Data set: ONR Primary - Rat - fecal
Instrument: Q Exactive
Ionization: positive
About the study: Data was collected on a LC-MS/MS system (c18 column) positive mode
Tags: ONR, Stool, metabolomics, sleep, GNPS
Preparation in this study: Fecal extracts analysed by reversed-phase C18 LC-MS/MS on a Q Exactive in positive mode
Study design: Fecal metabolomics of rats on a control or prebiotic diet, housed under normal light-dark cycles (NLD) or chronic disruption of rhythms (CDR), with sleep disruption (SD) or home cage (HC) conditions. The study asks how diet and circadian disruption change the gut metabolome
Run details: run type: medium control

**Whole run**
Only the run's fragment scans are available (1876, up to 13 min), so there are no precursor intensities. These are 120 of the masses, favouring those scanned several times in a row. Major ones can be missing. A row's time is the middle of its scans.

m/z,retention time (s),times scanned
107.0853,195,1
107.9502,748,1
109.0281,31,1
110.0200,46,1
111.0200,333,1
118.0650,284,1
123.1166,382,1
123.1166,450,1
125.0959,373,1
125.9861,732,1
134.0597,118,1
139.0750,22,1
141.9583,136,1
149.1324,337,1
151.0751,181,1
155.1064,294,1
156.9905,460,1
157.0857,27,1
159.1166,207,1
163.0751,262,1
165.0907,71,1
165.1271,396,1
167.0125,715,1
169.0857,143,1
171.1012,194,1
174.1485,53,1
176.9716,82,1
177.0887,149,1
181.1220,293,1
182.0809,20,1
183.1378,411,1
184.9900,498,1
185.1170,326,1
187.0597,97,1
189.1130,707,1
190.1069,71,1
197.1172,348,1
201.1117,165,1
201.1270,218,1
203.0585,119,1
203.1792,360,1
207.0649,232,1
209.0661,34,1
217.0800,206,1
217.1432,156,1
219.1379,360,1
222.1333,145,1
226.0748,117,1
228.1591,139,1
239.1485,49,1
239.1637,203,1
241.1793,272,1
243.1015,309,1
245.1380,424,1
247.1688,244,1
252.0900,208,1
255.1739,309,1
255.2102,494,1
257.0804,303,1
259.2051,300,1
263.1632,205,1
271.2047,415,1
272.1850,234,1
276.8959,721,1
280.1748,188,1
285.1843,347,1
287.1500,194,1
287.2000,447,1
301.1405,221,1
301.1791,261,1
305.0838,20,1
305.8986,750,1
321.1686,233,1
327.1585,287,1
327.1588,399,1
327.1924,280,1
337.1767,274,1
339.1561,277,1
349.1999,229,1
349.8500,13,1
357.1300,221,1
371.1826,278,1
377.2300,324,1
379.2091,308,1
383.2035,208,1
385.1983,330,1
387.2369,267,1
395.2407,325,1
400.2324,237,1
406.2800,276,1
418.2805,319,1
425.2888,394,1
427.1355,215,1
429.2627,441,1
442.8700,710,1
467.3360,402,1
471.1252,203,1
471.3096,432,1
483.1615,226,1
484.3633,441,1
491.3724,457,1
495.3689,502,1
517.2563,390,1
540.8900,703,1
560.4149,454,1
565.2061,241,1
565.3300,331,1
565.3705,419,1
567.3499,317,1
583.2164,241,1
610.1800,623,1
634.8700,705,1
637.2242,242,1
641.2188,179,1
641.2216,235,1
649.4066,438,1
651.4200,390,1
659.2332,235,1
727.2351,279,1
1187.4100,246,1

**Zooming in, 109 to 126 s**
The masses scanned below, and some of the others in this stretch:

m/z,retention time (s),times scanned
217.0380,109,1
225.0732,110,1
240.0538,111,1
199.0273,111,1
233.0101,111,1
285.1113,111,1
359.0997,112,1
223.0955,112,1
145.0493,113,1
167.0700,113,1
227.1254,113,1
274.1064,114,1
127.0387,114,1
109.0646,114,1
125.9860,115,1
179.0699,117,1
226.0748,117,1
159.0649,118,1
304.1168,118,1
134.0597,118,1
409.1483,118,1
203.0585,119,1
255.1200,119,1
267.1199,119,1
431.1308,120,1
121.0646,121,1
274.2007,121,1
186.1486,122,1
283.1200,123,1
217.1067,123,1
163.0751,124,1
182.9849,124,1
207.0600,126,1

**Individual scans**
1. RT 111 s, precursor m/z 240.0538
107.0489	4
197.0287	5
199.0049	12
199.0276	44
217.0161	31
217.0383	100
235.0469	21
Likely metal adduct ion.

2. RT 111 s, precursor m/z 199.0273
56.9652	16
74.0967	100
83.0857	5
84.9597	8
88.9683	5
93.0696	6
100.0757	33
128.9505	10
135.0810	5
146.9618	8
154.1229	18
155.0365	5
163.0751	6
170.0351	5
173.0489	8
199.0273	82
No confident match or formula.

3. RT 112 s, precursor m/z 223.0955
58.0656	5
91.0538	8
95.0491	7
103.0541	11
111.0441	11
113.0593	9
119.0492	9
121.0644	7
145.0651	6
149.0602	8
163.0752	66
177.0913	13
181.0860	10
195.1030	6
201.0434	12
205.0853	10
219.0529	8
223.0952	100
Ion C12H15O4+, likely [M+H]+ of C12H14O4; structure open.
Fragment ions: m/z 91.0538 C7H7+; m/z 95.0491 C6H7O+; m/z 103.0541 C8H7+; m/z 111.0441 C6H7O2+; m/z 113.0593 C6H9O2+; m/z 119.0492 C8H7O+; m/z 121.0644 C8H9O+; m/z 145.0651 C10H9O+ (C2H6O3 lost); m/z 149.0602 C9H9O2+ (C3H6O2 lost); m/z 163.0752 C10H11O2+ (C2H4O2 lost); m/z 177.0913 C11H13O2+ (CH2O2 lost); m/z 181.0860 C10H13O3+ (C2H2O lost); m/z 205.0853 C12H13O3+ (H2O lost); m/z 223.0952 C12H15O4+ precursor
Candidates for C12H14O4 [M+H]+, with the chance of each: 0.06 coniferyl acetate, COc1cc(C=CCOC(C)=O)ccc1O; 0.06 7-acetyloxyocta-3,5-diyn-2-yl acetate, CC(=O)OC(C)C#CC#CC(C)OC(C)=O; 0.05 CC(=O)OCC=CC#CC=CCOC(C)=O (in silico); 0.04 dimethyl deca-4,6-diynedioate, COC(=O)CCC#CC#CCCC(=O)OC; 0.04 methyl 9-acetyloxynona-4,6-diynoate, COC(=O)CCC#CC#CCCOC(C)=O; 0.75 something else

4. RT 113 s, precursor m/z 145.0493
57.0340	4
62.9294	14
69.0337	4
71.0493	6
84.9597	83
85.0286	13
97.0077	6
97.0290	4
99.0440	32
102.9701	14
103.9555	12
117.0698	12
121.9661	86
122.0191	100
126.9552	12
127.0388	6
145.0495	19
Best ion formula, uncertain: C6H9O4+. Some main peaks are unassigned, so the spectrum may be mixed.

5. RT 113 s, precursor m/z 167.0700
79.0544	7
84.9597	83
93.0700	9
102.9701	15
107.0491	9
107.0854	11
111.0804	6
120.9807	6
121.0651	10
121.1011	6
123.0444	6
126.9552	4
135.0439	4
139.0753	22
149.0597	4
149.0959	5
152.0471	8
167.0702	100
The ion is C9H11O3+.

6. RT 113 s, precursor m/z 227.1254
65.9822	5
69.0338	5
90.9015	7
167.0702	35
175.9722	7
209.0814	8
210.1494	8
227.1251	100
By mass alone: 167.0702 C9H11O3+.

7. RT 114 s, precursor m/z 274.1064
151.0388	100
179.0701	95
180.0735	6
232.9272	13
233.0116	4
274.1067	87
Formula candidates: C15H16NO4+, score 0.84. If right, neutral C15H15NO4, [M+H]+. Assuming C15H16NO4+: assigned ions: 179.0701 C10H11O3+, 151.0388 C8H7O3+.

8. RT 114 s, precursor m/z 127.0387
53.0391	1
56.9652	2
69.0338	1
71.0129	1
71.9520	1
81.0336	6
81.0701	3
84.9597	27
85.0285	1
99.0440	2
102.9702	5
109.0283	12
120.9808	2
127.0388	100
The ion is C6H7O3+.

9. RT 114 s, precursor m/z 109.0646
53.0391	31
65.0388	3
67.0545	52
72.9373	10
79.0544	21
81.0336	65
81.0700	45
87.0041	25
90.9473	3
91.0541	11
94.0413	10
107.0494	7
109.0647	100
Ion C7H9O+, likely [M+H]+ of C7H8O; structure open.
Fragment ions: m/z 53.0391 C4H5+ (C3H4O lost); m/z 65.0388 C5H5+ (C2H4O lost); m/z 67.0545 C5H7+ (C2H2O lost); m/z 79.0544 C6H7+ (CH2O lost); m/z 81.0336 C5H5O+ (C2H4 lost); m/z 81.0700 C6H9+ (CO lost); m/z 91.0541 C7H7+ (H2O lost); m/z 94.0413 C6H6O+•; m/z 109.0647 C7H9O+ precursor
Candidates for C7H8O [M+H]+, with the chance of each: 0.06 2-Allylfuran, C=CCc1ccco1; 0.04 3-prop-2-enylfuran, C=CCc1ccoc1; 0.90 something else

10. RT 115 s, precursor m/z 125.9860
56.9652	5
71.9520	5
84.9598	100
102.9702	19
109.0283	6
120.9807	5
Probably not a sample metabolite as such: calcium adduct ion, CaC3H4NO2+.

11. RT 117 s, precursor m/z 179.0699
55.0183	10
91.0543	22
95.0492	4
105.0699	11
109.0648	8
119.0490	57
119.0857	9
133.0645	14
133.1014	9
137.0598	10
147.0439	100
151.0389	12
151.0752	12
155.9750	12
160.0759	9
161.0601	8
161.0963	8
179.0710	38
C10H10O3, [M+H]+: Coniferyl aldehyde or an isomer (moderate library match). COc1cc(C=CC=O)ccc1O. (Phenols).
Fragment ions: m/z 55.0183 C3H3O+; m/z 91.0543 C7H7+ (C3H4O3 lost); m/z 95.0492 C6H7O+ (C4H4O2 lost); m/z 105.0699 C8H9+ (C2H2O3 lost); m/z 109.0648 C7H9O+ (C3H2O2 lost); m/z 119.0490 C8H7O+ (C2H4O2 lost); m/z 133.0645 C9H9O+ (CH2O2 lost); m/z 137.0598 C8H9O2+ (C2H2O lost); m/z 147.0439 C9H7O2+ (CH4O lost); m/z 151.0389 C8H7O3+ (C2H4 lost); m/z 151.0752 C9H11O2+ (CO lost); m/z 161.0601 C10H9O2+ (H2O lost); m/z 179.0710 C10H11O3+ precursor

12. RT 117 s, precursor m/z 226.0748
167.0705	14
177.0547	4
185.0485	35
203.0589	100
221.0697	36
Likely metal adduct ion.

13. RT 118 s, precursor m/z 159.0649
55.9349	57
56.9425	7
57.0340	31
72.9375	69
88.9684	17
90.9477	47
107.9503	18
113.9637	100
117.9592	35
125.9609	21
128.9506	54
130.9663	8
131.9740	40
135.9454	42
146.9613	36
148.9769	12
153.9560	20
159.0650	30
Best ion formula, uncertain: C7H11O4+. This spectrum alone may not be enough to confirm it. Some main peaks are unassigned, so the spectrum may be mixed.

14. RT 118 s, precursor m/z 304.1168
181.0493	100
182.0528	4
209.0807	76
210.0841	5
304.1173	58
Formula candidates: C16H18NO5+, score 0.60. If right, neutral C16H17NO5, [M+H]+. Assuming C16H18NO5+: assigned ions: 209.0807 C11H13O4+, 181.0493 C9H9O4+.

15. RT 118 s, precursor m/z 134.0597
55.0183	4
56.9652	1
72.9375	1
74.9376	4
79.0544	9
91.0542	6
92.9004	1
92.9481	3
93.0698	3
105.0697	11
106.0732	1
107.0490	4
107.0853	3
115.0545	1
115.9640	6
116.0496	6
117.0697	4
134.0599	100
Ion C8H8NO+, likely [M+H]+ of C8H7NO; structure open.

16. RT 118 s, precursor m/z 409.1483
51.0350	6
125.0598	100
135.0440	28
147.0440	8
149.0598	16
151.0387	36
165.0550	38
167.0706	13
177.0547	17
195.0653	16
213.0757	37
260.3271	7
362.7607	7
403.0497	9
Ion C20H25O9+, likely [M+H]+ of C20H24O9; structure open.
Fragment ions: m/z 125.0598 C7H9O2+; m/z 135.0440 C8H7O2+; m/z 147.0440 C9H7O2+; m/z 149.0598 C9H9O2+; m/z 151.0387 C8H7O3+; m/z 165.0550 C9H9O3+; m/z 167.0706 C9H11O3+; m/z 177.0547 C10H9O3+; m/z 195.0653 C10H11O4+; m/z 213.0757 C10H13O5+
Candidates for C20H24O9 [M+H]+, with the chance of each: 0.08 COc1cc(C(=O)C(CO)Oc2ccc(C(O)C(O)CO)cc2OC)ccc1O (in silico); 0.03 COc1cc(C(O)C(CO)Oc2c(OC)cc(C(=O)CO)cc2OC)ccc1O; 0.89 something else

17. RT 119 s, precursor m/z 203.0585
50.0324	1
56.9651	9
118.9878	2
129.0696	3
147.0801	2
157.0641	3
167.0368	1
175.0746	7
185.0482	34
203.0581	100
Probably not a sample metabolite as such: calcium adduct ion, CaC7H15O4+.

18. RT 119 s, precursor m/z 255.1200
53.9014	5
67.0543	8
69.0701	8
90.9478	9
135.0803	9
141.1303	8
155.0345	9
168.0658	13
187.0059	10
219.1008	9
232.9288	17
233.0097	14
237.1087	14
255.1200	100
Best ion formula, uncertain: C11H20NaO5+. This spectrum alone may not be enough to confirm it.

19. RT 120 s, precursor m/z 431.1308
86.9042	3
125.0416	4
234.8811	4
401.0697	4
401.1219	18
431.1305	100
Appears at about the same time as scan 16, and the two masses fit one molecule, C20H24O9, as [M+H]+ there and [M+Na]+ here. That would make the ion C20H24NaO9+.

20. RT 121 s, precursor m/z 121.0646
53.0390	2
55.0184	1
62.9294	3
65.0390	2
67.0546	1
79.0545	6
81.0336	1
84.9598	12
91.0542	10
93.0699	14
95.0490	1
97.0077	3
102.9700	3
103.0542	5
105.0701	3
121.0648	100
The ion is C8H9O+.
Fragment ions: m/z 53.0390 C4H5+ (C4H4O lost); m/z 55.0184 C3H3O+ (C5H6 lost); m/z 65.0390 C5H5+ (C3H4O lost); m/z 67.0546 C5H7+ (C3H2O lost); m/z 79.0545 C6H7+ (C2H2O lost); m/z 81.0336 C5H5O+ (C3H4 lost); m/z 91.0542 C7H7+ (CH2O lost); m/z 93.0699 C7H9+ (CO lost); m/z 95.0490 C6H7O+ (C2H2 lost); m/z 103.0542 C8H7+ (H2O lost); m/z 121.0648 C8H9O+ precursor

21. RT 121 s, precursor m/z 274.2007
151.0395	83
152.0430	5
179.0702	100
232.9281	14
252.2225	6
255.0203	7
Best ion formula, uncertain: C14H28NO4+. Another ion of the same compound would help confirm this. Some main peaks are unassigned, so the spectrum may be mixed.

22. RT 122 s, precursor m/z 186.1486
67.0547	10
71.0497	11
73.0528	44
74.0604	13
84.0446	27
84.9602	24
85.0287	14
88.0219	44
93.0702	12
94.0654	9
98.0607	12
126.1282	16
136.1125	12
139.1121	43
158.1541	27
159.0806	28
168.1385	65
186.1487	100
Ion C10H20NO2+, likely [M+H]+ of C10H19NO2; structure open.
Fragment ions: m/z 67.0547 C5H7+; m/z 71.0497 C4H7O+; m/z 74.0604 C3H8NO+; m/z 84.0446 C4H6NO+; m/z 85.0287 C4H5O2+; m/z 93.0702 C7H9+; m/z 94.0654 C6H8N+; m/z 98.0607 C5H8NO+ (C5H12O lost); m/z 126.1282 C8H16N+ (C2H4O2 lost); m/z 136.1125 C9H14N+; m/z 139.1121 C9H15O+ (CH5NO lost); m/z 158.1541 C9H20NO+ (CO lost); m/z 168.1385 C10H18NO+ (H2O lost); m/z 186.1487 C10H20NO2+ precursor

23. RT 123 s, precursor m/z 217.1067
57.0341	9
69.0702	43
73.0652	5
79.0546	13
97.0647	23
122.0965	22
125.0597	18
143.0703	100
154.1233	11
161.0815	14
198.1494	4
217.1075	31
Best ion formula, uncertain: C10H17O5+.
Fragment ions: m/z 57.0341 C3H5O+; m/z 69.0702 C5H9+; m/z 73.0652 C4H9O+; m/z 79.0546 C6H7+; m/z 97.0647 C6H9O+; m/z 125.0597 C7H9O2+ (C3H8O3 lost); m/z 143.0703 C7H11O3+ (C3H6O2 lost); m/z 161.0815 C7H13O4+ (C3H4O lost); m/z 217.1075 C10H17O5+ precursor

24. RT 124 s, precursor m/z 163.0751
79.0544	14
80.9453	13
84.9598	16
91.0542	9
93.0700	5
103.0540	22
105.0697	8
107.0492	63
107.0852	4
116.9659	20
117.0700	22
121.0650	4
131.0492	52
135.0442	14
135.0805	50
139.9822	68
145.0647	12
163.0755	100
The ion is C10H11O2+.
Fragment ions: m/z 79.0544 C6H7+ (C4H4O2 lost); m/z 91.0542 C7H7+ (C3H4O2 lost); m/z 93.0700 C7H9+ (C3H2O2 lost); m/z 103.0540 C8H7+ (C2H4O2 lost); m/z 105.0697 C8H9+ (C2H2O2 lost); m/z 107.0492 C7H7O+ (C3H4O lost); m/z 107.0852 C8H11+ (C2O2 lost); m/z 117.0700 C9H9+ (CH2O2 lost); m/z 121.0650 C8H9O+ (C2H2O lost); m/z 131.0492 C9H7O+ (CH4O lost); m/z 135.0442 C8H7O2+ (C2H4 lost); m/z 135.0805 C9H11O+ (CO lost); m/z 145.0647 C10H9O+ (H2O lost); m/z 163.0755 C10H11O2+ precursor
Candidates for C10H12O3 [M+H-H2O]+, with the chance of each: 0.12 Coniferyl alcohol, COc1cc(C=CCO)ccc1O; 0.88 something else

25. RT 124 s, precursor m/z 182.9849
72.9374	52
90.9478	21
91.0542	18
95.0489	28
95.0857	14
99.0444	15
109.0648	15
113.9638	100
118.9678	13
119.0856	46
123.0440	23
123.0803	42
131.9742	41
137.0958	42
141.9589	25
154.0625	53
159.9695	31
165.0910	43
Probably not a sample metabolite as such: iron adduct ion, FeC5H7N2O2+. This scan alone may not settle the call.

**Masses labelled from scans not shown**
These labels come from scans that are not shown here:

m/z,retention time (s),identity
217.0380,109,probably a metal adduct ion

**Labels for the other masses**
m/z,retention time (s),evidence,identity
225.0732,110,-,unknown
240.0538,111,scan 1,probably a metal adduct ion
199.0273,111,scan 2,unknown
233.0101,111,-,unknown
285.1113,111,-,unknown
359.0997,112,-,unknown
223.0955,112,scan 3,probably C12H14O4 [M+H]+
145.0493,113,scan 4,tentatively C6H9O4+ (the spectrum may be mixed)
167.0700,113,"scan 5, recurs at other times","probably C9H11O3+ (perhaps background, or a peak's tail)"
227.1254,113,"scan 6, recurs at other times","unknown (perhaps background, or a peak's tail)"
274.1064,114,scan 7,unknown
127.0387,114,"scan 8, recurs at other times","probably C6H7O3+ (perhaps background, or a peak's tail)"
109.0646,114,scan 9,probably C7H8O [M+H]+
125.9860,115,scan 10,probably a calcium adduct ion
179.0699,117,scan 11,"tentatively Coniferyl aldehyde or an isomer, C10H10O3 [M+H]+"
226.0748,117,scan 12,probably a metal adduct ion
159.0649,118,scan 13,tentatively C7H11O4+ (the spectrum may be mixed)
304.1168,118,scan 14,unknown
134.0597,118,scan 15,probably C8H7NO [M+H]+
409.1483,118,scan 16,probably C20H24O9 [M+H]+
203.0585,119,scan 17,probably a calcium adduct ion
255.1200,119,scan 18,tentatively C11H20NaO5+
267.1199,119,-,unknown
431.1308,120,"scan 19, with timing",probably [M+Na]+ of the molecule that gives 409.1483 (C20H24O9)
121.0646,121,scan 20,C8H9O+
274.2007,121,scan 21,tentatively C14H28NO4+ (the spectrum may be mixed)
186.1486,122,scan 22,probably C10H19NO2 [M+H]+
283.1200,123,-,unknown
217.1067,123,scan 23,tentatively C10H17O5+
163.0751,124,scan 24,C10H11O2+
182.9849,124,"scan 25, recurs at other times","probably an iron adduct ion (perhaps background, or a peak's tail)"
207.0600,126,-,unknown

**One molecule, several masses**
- At 118 s, 2 masses probably come from one molecule, C20H24O9: 409.1483 [M+H]+ and 431.1308 [M+Na]+.